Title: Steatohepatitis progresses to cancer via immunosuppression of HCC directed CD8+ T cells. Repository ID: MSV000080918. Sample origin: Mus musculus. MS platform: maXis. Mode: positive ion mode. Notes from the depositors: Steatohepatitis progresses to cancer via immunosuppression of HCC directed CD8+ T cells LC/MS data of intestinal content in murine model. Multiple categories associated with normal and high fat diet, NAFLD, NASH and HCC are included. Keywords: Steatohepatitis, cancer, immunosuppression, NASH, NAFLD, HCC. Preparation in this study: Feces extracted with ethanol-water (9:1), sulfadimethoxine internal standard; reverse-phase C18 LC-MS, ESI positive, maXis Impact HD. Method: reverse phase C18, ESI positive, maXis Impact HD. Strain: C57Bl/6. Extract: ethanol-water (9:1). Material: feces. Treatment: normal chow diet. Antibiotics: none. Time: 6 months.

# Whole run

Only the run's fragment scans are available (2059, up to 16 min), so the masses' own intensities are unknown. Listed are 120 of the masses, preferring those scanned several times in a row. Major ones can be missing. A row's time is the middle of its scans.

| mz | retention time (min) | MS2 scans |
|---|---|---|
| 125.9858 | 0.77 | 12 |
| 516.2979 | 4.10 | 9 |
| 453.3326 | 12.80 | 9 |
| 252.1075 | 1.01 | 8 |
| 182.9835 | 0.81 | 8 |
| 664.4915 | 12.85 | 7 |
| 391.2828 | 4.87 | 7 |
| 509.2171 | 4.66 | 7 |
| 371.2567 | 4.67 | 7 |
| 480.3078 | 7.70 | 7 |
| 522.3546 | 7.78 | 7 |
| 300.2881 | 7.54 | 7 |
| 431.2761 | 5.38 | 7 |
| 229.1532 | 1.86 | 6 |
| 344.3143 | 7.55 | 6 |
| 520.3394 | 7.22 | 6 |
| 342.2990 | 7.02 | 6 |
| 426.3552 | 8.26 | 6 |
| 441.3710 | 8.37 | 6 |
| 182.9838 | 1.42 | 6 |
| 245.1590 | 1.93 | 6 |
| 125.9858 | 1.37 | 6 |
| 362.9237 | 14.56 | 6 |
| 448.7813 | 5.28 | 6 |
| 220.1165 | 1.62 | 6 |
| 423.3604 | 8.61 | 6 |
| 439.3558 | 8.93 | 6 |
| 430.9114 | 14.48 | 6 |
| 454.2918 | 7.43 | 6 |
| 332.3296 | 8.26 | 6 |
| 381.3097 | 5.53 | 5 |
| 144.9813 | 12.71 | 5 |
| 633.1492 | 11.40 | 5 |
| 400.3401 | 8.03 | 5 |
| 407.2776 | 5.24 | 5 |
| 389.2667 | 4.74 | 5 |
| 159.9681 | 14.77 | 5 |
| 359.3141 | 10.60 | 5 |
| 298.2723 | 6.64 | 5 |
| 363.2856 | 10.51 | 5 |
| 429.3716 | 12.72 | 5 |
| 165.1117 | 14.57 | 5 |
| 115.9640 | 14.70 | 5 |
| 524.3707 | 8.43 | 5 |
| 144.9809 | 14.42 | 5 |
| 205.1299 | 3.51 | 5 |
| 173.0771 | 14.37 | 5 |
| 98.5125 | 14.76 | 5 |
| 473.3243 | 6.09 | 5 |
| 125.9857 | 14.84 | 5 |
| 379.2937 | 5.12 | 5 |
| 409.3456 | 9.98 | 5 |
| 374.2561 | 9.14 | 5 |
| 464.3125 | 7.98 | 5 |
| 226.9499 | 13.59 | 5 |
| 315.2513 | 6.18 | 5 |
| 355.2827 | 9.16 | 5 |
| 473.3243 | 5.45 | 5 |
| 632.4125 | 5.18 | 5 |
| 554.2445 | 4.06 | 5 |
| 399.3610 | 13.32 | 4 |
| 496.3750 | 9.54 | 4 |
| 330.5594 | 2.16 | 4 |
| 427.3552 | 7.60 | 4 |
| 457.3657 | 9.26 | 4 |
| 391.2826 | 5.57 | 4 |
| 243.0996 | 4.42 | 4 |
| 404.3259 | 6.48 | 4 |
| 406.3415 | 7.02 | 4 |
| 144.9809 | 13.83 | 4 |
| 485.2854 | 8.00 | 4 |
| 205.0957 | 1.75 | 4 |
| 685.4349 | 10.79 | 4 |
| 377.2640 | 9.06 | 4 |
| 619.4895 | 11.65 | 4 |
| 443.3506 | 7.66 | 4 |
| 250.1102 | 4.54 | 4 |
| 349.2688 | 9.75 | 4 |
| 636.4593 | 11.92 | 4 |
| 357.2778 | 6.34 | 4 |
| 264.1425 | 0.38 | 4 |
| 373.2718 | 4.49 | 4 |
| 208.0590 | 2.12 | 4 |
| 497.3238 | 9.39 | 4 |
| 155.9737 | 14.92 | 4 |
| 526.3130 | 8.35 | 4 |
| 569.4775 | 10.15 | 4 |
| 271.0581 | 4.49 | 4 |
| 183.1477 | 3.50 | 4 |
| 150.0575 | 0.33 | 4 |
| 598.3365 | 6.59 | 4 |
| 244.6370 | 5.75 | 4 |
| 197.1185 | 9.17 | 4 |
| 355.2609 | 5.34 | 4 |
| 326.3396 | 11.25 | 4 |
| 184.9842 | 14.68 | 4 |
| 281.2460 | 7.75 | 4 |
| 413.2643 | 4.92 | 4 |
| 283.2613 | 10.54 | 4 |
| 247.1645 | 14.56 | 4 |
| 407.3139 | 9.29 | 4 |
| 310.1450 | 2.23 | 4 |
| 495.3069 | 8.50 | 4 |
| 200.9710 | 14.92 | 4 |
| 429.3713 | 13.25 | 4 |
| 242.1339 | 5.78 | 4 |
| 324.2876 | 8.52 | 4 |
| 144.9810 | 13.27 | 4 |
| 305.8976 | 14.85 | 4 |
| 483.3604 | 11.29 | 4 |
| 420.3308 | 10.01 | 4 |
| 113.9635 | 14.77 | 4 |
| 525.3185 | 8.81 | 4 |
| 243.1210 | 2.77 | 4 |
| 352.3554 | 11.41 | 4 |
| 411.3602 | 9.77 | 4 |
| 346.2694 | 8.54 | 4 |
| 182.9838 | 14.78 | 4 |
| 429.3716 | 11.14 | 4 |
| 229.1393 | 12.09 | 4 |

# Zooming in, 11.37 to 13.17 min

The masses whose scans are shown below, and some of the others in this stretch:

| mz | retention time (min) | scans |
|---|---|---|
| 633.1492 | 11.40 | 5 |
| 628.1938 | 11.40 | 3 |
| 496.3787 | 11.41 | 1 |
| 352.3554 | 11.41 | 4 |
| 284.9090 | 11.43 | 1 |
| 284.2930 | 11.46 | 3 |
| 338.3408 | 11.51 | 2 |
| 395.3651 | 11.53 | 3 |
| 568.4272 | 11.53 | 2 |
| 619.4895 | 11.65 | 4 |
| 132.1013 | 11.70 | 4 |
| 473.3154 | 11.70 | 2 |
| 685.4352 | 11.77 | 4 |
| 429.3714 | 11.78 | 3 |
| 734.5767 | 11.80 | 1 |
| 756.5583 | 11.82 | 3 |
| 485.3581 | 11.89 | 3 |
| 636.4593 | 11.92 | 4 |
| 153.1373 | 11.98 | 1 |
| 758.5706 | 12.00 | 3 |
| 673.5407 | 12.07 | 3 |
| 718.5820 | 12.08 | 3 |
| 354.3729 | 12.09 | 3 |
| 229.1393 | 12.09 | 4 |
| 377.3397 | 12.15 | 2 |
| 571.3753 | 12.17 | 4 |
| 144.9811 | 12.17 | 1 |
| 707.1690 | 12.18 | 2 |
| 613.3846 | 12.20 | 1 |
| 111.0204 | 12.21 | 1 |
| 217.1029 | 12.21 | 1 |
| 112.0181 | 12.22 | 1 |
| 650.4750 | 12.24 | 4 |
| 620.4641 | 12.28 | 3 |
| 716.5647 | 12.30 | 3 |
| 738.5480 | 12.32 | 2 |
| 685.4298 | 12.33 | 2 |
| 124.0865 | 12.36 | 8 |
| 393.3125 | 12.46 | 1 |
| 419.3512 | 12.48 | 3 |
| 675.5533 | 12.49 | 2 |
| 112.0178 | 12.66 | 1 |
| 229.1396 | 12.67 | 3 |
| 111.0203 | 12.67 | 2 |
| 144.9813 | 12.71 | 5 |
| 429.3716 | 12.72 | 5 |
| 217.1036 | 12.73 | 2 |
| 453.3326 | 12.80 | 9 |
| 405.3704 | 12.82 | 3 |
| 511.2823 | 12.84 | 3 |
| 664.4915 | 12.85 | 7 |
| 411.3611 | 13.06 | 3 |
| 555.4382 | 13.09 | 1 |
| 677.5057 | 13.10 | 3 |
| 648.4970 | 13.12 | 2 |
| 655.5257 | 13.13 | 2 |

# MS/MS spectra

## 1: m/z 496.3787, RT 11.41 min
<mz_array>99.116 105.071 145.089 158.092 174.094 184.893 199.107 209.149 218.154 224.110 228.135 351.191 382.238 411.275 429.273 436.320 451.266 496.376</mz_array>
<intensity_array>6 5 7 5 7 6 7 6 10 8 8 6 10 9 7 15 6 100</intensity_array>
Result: By mass alone: 158.092 C6H12N3O2+, 105.071 C8H9+, 99.116 C7H15+.

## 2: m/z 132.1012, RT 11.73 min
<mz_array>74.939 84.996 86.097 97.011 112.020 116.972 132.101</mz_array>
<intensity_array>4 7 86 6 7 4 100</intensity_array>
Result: Ion C6H14NO2+, likely [M+H]+ of C6H13NO2; structure open. Estimated probability 0.99. Class: Carboxylic acids and derivatives.
Fragment ions: 86.097: C5H12N+ loss of CH2O2; 132.101: C6H14NO2+ precursor
Structure candidates for C6H13NO2 [M+H]+, most likely first: Leucine, CC(C)CC(N)C(=O)O, p=28%; Isoleucine, CCC(C)C(N)C(=O)O, p=8%; something else, p=64%

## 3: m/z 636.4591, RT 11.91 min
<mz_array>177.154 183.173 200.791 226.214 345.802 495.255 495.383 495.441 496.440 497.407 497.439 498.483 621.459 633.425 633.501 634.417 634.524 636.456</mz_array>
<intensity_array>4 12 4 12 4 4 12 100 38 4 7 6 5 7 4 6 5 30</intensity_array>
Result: Lipid: PE 28:0 (C33H66NO8P, [M+H]+). Sum composition; the individual chains are not resolved.
Fragment ions: 183.173: C12H23O+; 495.383: C26H56O6P+; 495.441: C31H59O4+; 636.456: C33H67NO8P+ precursor

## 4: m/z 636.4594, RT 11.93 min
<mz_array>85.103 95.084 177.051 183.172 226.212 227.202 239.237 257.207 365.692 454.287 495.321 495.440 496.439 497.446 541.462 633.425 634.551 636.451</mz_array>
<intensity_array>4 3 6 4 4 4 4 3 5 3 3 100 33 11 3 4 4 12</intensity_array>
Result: PE 28:0, C33H66NO8P, [M+H]+; phosphatidylethanolamine by its class-specific fragments.
Fragment ions: 239.237: C16H31O+; 495.440: C31H59O4+

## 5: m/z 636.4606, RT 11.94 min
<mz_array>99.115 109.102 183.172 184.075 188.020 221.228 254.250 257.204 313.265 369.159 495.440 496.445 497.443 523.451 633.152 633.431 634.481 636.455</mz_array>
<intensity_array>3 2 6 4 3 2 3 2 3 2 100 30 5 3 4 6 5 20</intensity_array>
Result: PE 28:0, C33H66NO8P, [M+H]+; phosphatidylethanolamine by its class-specific fragments. Only the total of carbons and double bonds is known.
Fragment ions: 495.440: C31H59O4+; 636.455: C33H67NO8P+ precursor

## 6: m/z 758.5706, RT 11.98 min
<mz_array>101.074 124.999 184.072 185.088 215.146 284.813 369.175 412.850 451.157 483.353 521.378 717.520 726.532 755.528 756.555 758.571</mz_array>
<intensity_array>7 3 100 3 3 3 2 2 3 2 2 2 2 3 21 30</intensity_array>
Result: Fragments are those of a phosphatidylcholine. Mass fits PC 34:2, C42H80NO8P, as [M+H]+.
Fragment ions: 184.072: C5H15NO4P+; 758.571: C42H81NO8P+ precursor

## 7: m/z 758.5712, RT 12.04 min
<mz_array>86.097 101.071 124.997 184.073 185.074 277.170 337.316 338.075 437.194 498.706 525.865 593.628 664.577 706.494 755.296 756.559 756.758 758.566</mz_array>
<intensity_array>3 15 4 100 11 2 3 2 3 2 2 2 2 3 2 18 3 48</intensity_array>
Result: PC 34:2, C42H80NO8P, [M+H]+; phosphatidylcholine by its class-specific fragments.
Fragment ions: 184.073: C5H15NO4P+; 758.566: C42H81NO8P+ precursor

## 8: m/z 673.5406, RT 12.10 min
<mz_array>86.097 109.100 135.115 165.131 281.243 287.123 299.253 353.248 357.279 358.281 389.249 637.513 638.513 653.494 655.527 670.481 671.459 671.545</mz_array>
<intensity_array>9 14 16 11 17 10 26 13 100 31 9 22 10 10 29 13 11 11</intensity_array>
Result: Ion formula C42H73O6+; adduct and structure open. This scan alone may not settle the call.

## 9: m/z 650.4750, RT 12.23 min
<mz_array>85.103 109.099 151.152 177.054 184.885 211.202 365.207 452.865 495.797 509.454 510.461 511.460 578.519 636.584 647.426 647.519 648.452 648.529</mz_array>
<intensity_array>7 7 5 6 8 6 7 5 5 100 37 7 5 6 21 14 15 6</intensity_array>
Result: Level 3: PE 29:0 | C34H68NO8P | [M+H]+.
Fragment ions: 177.054: C10H9O3+; 365.207: C17H34O6P+; 509.454: C32H61O4+

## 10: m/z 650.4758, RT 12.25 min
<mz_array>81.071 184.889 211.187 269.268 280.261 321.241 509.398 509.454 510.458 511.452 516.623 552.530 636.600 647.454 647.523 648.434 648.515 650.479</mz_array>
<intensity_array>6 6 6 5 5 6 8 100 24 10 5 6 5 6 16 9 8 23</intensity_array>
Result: Lipid: PE 29:0 (C34H68NO8P, [M+H]+).
Fragment ions: 321.241: C20H33O3+; 509.398: C27H58O6P+; 509.454: C32H61O4+; 650.479: C34H69NO8P+ precursor

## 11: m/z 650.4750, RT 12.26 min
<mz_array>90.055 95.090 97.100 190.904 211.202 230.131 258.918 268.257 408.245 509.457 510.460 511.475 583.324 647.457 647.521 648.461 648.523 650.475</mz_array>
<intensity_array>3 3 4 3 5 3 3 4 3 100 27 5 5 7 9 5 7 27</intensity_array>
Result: [M+H]+ of PE 29:0, C34H68NO8P (rule-based lipid annotation).
Fragment ions: 509.457: C32H61O4+; 511.475: C32H63O4+; 650.475: C34H69NO8P+ precursor

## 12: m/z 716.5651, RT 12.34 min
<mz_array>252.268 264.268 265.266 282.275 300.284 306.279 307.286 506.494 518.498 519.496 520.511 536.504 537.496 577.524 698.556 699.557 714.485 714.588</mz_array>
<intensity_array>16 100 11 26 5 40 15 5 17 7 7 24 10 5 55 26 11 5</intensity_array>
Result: Ion C40H78NO9+, likely [M+H]+ of C40H77NO9; structure open. Estimated probability 0.95.
Fragment ions: 252.268: C17H34N+; 264.268: C18H34N+; 306.279: C20H36NO+; 506.494: C33H64NO2+; 520.511: C34H66NO2+; 536.504: C34H66NO3+; 698.556: C40H76NO8+ loss of H2O

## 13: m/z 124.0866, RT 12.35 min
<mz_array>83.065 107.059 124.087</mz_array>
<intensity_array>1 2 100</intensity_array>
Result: Ion C6H10N3+, likely [M+H]+ of C6H9N3; structure open. Estimated probability 0.97. Class: Diazines.
Fragment ions: 107.059: C6H7N2+ loss of NH3; 124.087: C6H10N3+ precursor
Structure candidates for C6H9N3 [M+H]+, most likely first: 2-amino-4,6-dimethylpyrimidine, Cc1cc(C)nc(N)n1, p=29%; 2,5-dimethylpyrimidin-4-amine, Cc1ncc(C)c(N)n1, p=7%; Cyanomethine, Cc1cc(N)nc(C)n1, p=4%; something else, p=60%

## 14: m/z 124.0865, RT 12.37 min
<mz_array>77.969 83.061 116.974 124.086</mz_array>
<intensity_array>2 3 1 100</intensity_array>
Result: Ion formula C6H10N3+; adduct and structure open. Estimated probability 0.98.
Fragment ions: 83.061: C4H7N2+ loss of C2H3N; 124.086: C6H10N3+ precursor

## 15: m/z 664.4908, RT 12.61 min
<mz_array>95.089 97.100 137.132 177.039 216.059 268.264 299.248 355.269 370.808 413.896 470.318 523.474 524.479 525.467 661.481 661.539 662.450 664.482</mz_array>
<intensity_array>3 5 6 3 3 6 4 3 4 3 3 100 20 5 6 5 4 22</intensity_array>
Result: Level 3: PE 30:0 | C35H70NO8P | [M+H]+.
Fragment ions: 97.100: C7H13+; 137.132: C10H17+; 268.264: C17H34NO+; 523.474: C33H63O4+

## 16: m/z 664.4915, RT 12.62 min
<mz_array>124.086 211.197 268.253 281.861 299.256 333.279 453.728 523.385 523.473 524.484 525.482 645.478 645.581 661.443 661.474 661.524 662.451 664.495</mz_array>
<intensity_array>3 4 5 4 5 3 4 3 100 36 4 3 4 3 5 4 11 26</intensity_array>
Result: Level 3: PE 30:0 | C35H70NO8P | [M+H]+.
Fragment ions: 299.256: C18H35O3+; 523.473: C33H63O4+; 664.495: C35H71NO8P+ precursor

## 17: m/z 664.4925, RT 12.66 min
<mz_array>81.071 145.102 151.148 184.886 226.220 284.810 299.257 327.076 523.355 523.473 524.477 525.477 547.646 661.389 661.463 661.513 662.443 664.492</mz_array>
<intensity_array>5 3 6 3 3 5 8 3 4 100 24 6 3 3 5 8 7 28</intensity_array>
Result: phosphatidylethanolamine; PE 30:0; C35H70NO8P; [M+H]+. Sum composition; the individual chains are not resolved.
Fragment ions: 151.148: C11H19+; 299.257: C18H35O3+; 523.473: C33H63O4+; 664.492: C35H71NO8P+ precursor

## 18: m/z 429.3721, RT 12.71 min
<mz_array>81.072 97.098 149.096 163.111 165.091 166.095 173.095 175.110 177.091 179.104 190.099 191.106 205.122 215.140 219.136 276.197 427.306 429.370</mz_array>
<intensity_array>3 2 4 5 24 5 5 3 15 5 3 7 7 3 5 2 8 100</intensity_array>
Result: Ion formula C29H49O2+; adduct and structure open. Estimated probability 0.96.
Fragment ions: 149.096: C10H13O+; 163.111: C11H15O+; 165.091: C10H13O2+; 177.091: C11H13O2+; 190.099: C12H14O2+•; 191.106: C12H15O2+; 205.122: C13H17O2+; 219.136: C14H19O2+; 429.370: C29H49O2+ precursor

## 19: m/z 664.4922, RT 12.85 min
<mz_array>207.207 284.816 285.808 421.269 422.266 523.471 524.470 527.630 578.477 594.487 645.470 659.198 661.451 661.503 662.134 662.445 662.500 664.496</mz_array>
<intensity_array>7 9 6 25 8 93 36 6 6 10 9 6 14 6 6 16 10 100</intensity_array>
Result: Level 3: PE 30:0 | C35H70NO8P | [M+H]+.
Fragment ions: 421.269: C21H42O6P+; 422.266: C20H41NO6P+; 523.471: C33H63O4+; 524.470: C32H62NO4+; 578.477: C35H64NO5+; 594.487: C32H69NO6P+ loss of C3H2O2; 664.496: C35H71NO8P+ precursor

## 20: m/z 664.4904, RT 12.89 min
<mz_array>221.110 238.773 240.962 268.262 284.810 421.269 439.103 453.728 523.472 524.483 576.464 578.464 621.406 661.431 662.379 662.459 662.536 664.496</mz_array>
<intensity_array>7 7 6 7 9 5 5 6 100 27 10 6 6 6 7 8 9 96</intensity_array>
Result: Lipid: PE 30:0 (C35H70NO8P, [M+H]+).
Fragment ions: 268.262: C17H34NO+; 421.269: C21H42O6P+; 523.472: C33H63O4+; 576.464: C35H62NO5+; 664.496: C35H71NO8P+ precursor

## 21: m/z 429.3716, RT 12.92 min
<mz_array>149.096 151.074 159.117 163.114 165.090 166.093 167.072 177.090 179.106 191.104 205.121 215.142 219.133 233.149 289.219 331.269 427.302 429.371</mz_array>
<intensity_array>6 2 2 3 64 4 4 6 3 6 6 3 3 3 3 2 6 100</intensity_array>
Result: Ion formula C29H49O2+; adduct and structure open. Estimated probability 0.99.
Fragment ions: 149.096: C10H13O+; 165.090: C10H13O2+; 177.090: C11H13O2+; 179.106: C11H15O2+; 205.121: C13H17O2+; 215.142: C15H19O+

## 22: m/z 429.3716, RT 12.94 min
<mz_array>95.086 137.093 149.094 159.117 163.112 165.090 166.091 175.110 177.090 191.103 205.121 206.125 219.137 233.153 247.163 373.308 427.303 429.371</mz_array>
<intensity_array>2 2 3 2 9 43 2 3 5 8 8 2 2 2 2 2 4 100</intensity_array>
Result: Ion formula C29H49O2+; adduct and structure open. Estimated probability 0.99. Class: Prenol lipids.
Fragment ions: 95.086: C7H11+; 159.117: C12H15+; 163.112: C11H15O+; 165.090: C10H13O2+; 177.090: C11H13O2+; 205.121: C13H17O2+; 219.137: C14H19O2+; 233.153: C15H21O2+; 373.308: C25H41O2+ loss of C4H8; 429.371: C29H49O2+ precursor

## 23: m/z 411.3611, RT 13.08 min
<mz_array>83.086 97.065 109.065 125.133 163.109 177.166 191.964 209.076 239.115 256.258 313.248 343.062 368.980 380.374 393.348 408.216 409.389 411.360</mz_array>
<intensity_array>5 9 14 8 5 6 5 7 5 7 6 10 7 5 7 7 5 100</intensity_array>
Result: Best ion formula, uncertain: C29H47O+.

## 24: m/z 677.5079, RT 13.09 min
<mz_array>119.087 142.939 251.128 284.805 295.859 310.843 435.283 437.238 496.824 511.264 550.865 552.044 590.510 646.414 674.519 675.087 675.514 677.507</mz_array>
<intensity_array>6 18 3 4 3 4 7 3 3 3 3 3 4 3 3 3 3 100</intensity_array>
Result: Best ion formula, uncertain: C37H70N2NaO7+. This ion alone may not settle the call.

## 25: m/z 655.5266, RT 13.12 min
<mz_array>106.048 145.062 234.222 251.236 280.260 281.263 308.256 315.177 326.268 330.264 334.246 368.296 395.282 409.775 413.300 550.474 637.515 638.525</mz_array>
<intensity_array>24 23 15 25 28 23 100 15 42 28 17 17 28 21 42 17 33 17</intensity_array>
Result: Ion formula C37H71N2O7+; adduct and structure open. This scan alone may not settle the call.

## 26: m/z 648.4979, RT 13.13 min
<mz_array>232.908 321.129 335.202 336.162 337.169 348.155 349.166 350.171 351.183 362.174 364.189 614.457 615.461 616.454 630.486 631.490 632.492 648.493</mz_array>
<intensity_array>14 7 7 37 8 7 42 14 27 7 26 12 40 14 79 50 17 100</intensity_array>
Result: Best ion formula, uncertain: C42H66NO4+. Estimated probability 0.57.
Fragment ions: 335.202: C23H27O2+; 349.166: C22H23NO3+•; 351.183: C22H25NO3+•; 364.189: C23H26NO3+; 614.457: C41H60NO3+; 615.461: C41H61NO3+•; 630.486: C42H64NO3+ loss of H2O; 648.493: C42H66NO4+ precursor

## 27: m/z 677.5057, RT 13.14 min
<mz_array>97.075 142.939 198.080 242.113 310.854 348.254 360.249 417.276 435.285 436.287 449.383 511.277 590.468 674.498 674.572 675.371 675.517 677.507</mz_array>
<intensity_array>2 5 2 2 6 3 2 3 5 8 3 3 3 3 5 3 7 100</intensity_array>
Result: Ion formula C37H70N2NaO7+; adduct and structure open. This ion alone may not settle the call.

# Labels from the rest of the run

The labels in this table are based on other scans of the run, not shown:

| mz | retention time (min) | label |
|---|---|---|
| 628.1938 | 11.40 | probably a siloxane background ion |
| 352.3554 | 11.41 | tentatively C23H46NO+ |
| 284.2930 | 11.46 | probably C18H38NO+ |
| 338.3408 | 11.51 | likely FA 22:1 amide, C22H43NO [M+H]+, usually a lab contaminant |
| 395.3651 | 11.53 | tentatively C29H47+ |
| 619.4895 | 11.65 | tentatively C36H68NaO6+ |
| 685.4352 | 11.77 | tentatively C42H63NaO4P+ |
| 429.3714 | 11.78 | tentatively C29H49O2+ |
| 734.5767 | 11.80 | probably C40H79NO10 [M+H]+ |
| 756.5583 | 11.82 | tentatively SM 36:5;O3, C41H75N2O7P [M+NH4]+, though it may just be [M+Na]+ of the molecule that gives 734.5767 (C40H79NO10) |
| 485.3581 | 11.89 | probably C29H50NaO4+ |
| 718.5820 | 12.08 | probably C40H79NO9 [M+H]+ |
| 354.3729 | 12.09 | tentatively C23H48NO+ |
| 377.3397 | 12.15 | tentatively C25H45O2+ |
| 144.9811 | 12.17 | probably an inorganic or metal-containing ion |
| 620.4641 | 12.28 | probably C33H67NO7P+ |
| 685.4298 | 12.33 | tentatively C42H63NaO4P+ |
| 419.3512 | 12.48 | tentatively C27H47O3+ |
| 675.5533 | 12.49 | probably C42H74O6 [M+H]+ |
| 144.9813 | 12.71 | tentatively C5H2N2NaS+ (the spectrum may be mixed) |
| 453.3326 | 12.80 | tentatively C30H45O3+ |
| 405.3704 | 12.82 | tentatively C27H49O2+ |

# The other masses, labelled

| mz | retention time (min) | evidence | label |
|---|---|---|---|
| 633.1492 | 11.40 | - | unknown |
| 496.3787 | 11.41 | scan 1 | unknown |
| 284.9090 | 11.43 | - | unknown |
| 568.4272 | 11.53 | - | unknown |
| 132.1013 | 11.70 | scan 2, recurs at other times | probably C6H13NO2 [M+H]+ (perhaps background, or a peak's tail) |
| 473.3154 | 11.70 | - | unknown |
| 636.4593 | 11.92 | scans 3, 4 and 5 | PE 28:0, C33H66NO8P [M+H]+ |
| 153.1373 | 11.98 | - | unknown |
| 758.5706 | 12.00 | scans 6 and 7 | PC 34:2, C42H80NO8P [M+H]+ |
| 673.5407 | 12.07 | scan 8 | probably C42H73O6+ |
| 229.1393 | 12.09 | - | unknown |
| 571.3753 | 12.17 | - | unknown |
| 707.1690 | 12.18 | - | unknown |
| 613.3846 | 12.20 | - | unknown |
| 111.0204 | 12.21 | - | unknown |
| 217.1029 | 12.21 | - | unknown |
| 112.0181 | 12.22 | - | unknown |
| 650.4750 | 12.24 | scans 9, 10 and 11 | PE 29:0, C34H68NO8P [M+H]+ |
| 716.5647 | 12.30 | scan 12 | probably C40H77NO9 [M+H]+ |
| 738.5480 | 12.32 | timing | probably [M+Na]+ of the molecule that gives 716.5647 (C40H77NO9) |
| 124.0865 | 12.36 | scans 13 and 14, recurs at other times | probably C6H9N3 [M+H]+ (perhaps background, or a peak's tail) |
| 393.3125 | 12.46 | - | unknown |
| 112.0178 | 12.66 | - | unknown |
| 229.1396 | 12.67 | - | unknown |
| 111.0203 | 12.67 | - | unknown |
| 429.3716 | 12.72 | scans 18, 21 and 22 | C29H49O2+ |
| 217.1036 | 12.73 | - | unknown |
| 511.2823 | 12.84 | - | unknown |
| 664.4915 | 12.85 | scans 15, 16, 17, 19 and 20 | PE 30:0, C35H70NO8P [M+H]+ |
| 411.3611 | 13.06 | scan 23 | tentatively C29H47O+ |
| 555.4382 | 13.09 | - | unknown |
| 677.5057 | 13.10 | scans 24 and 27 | tentatively C37H70N2NaO7+ |
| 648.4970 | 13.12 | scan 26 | tentatively C42H66NO4+ |
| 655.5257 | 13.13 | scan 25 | probably C37H71N2O7+ |

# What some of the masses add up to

- At 12.30 min, 2 masses probably come from one molecule, C40H77NO9: 716.5647 [M+H]+ and 738.5480 [M+Na]+.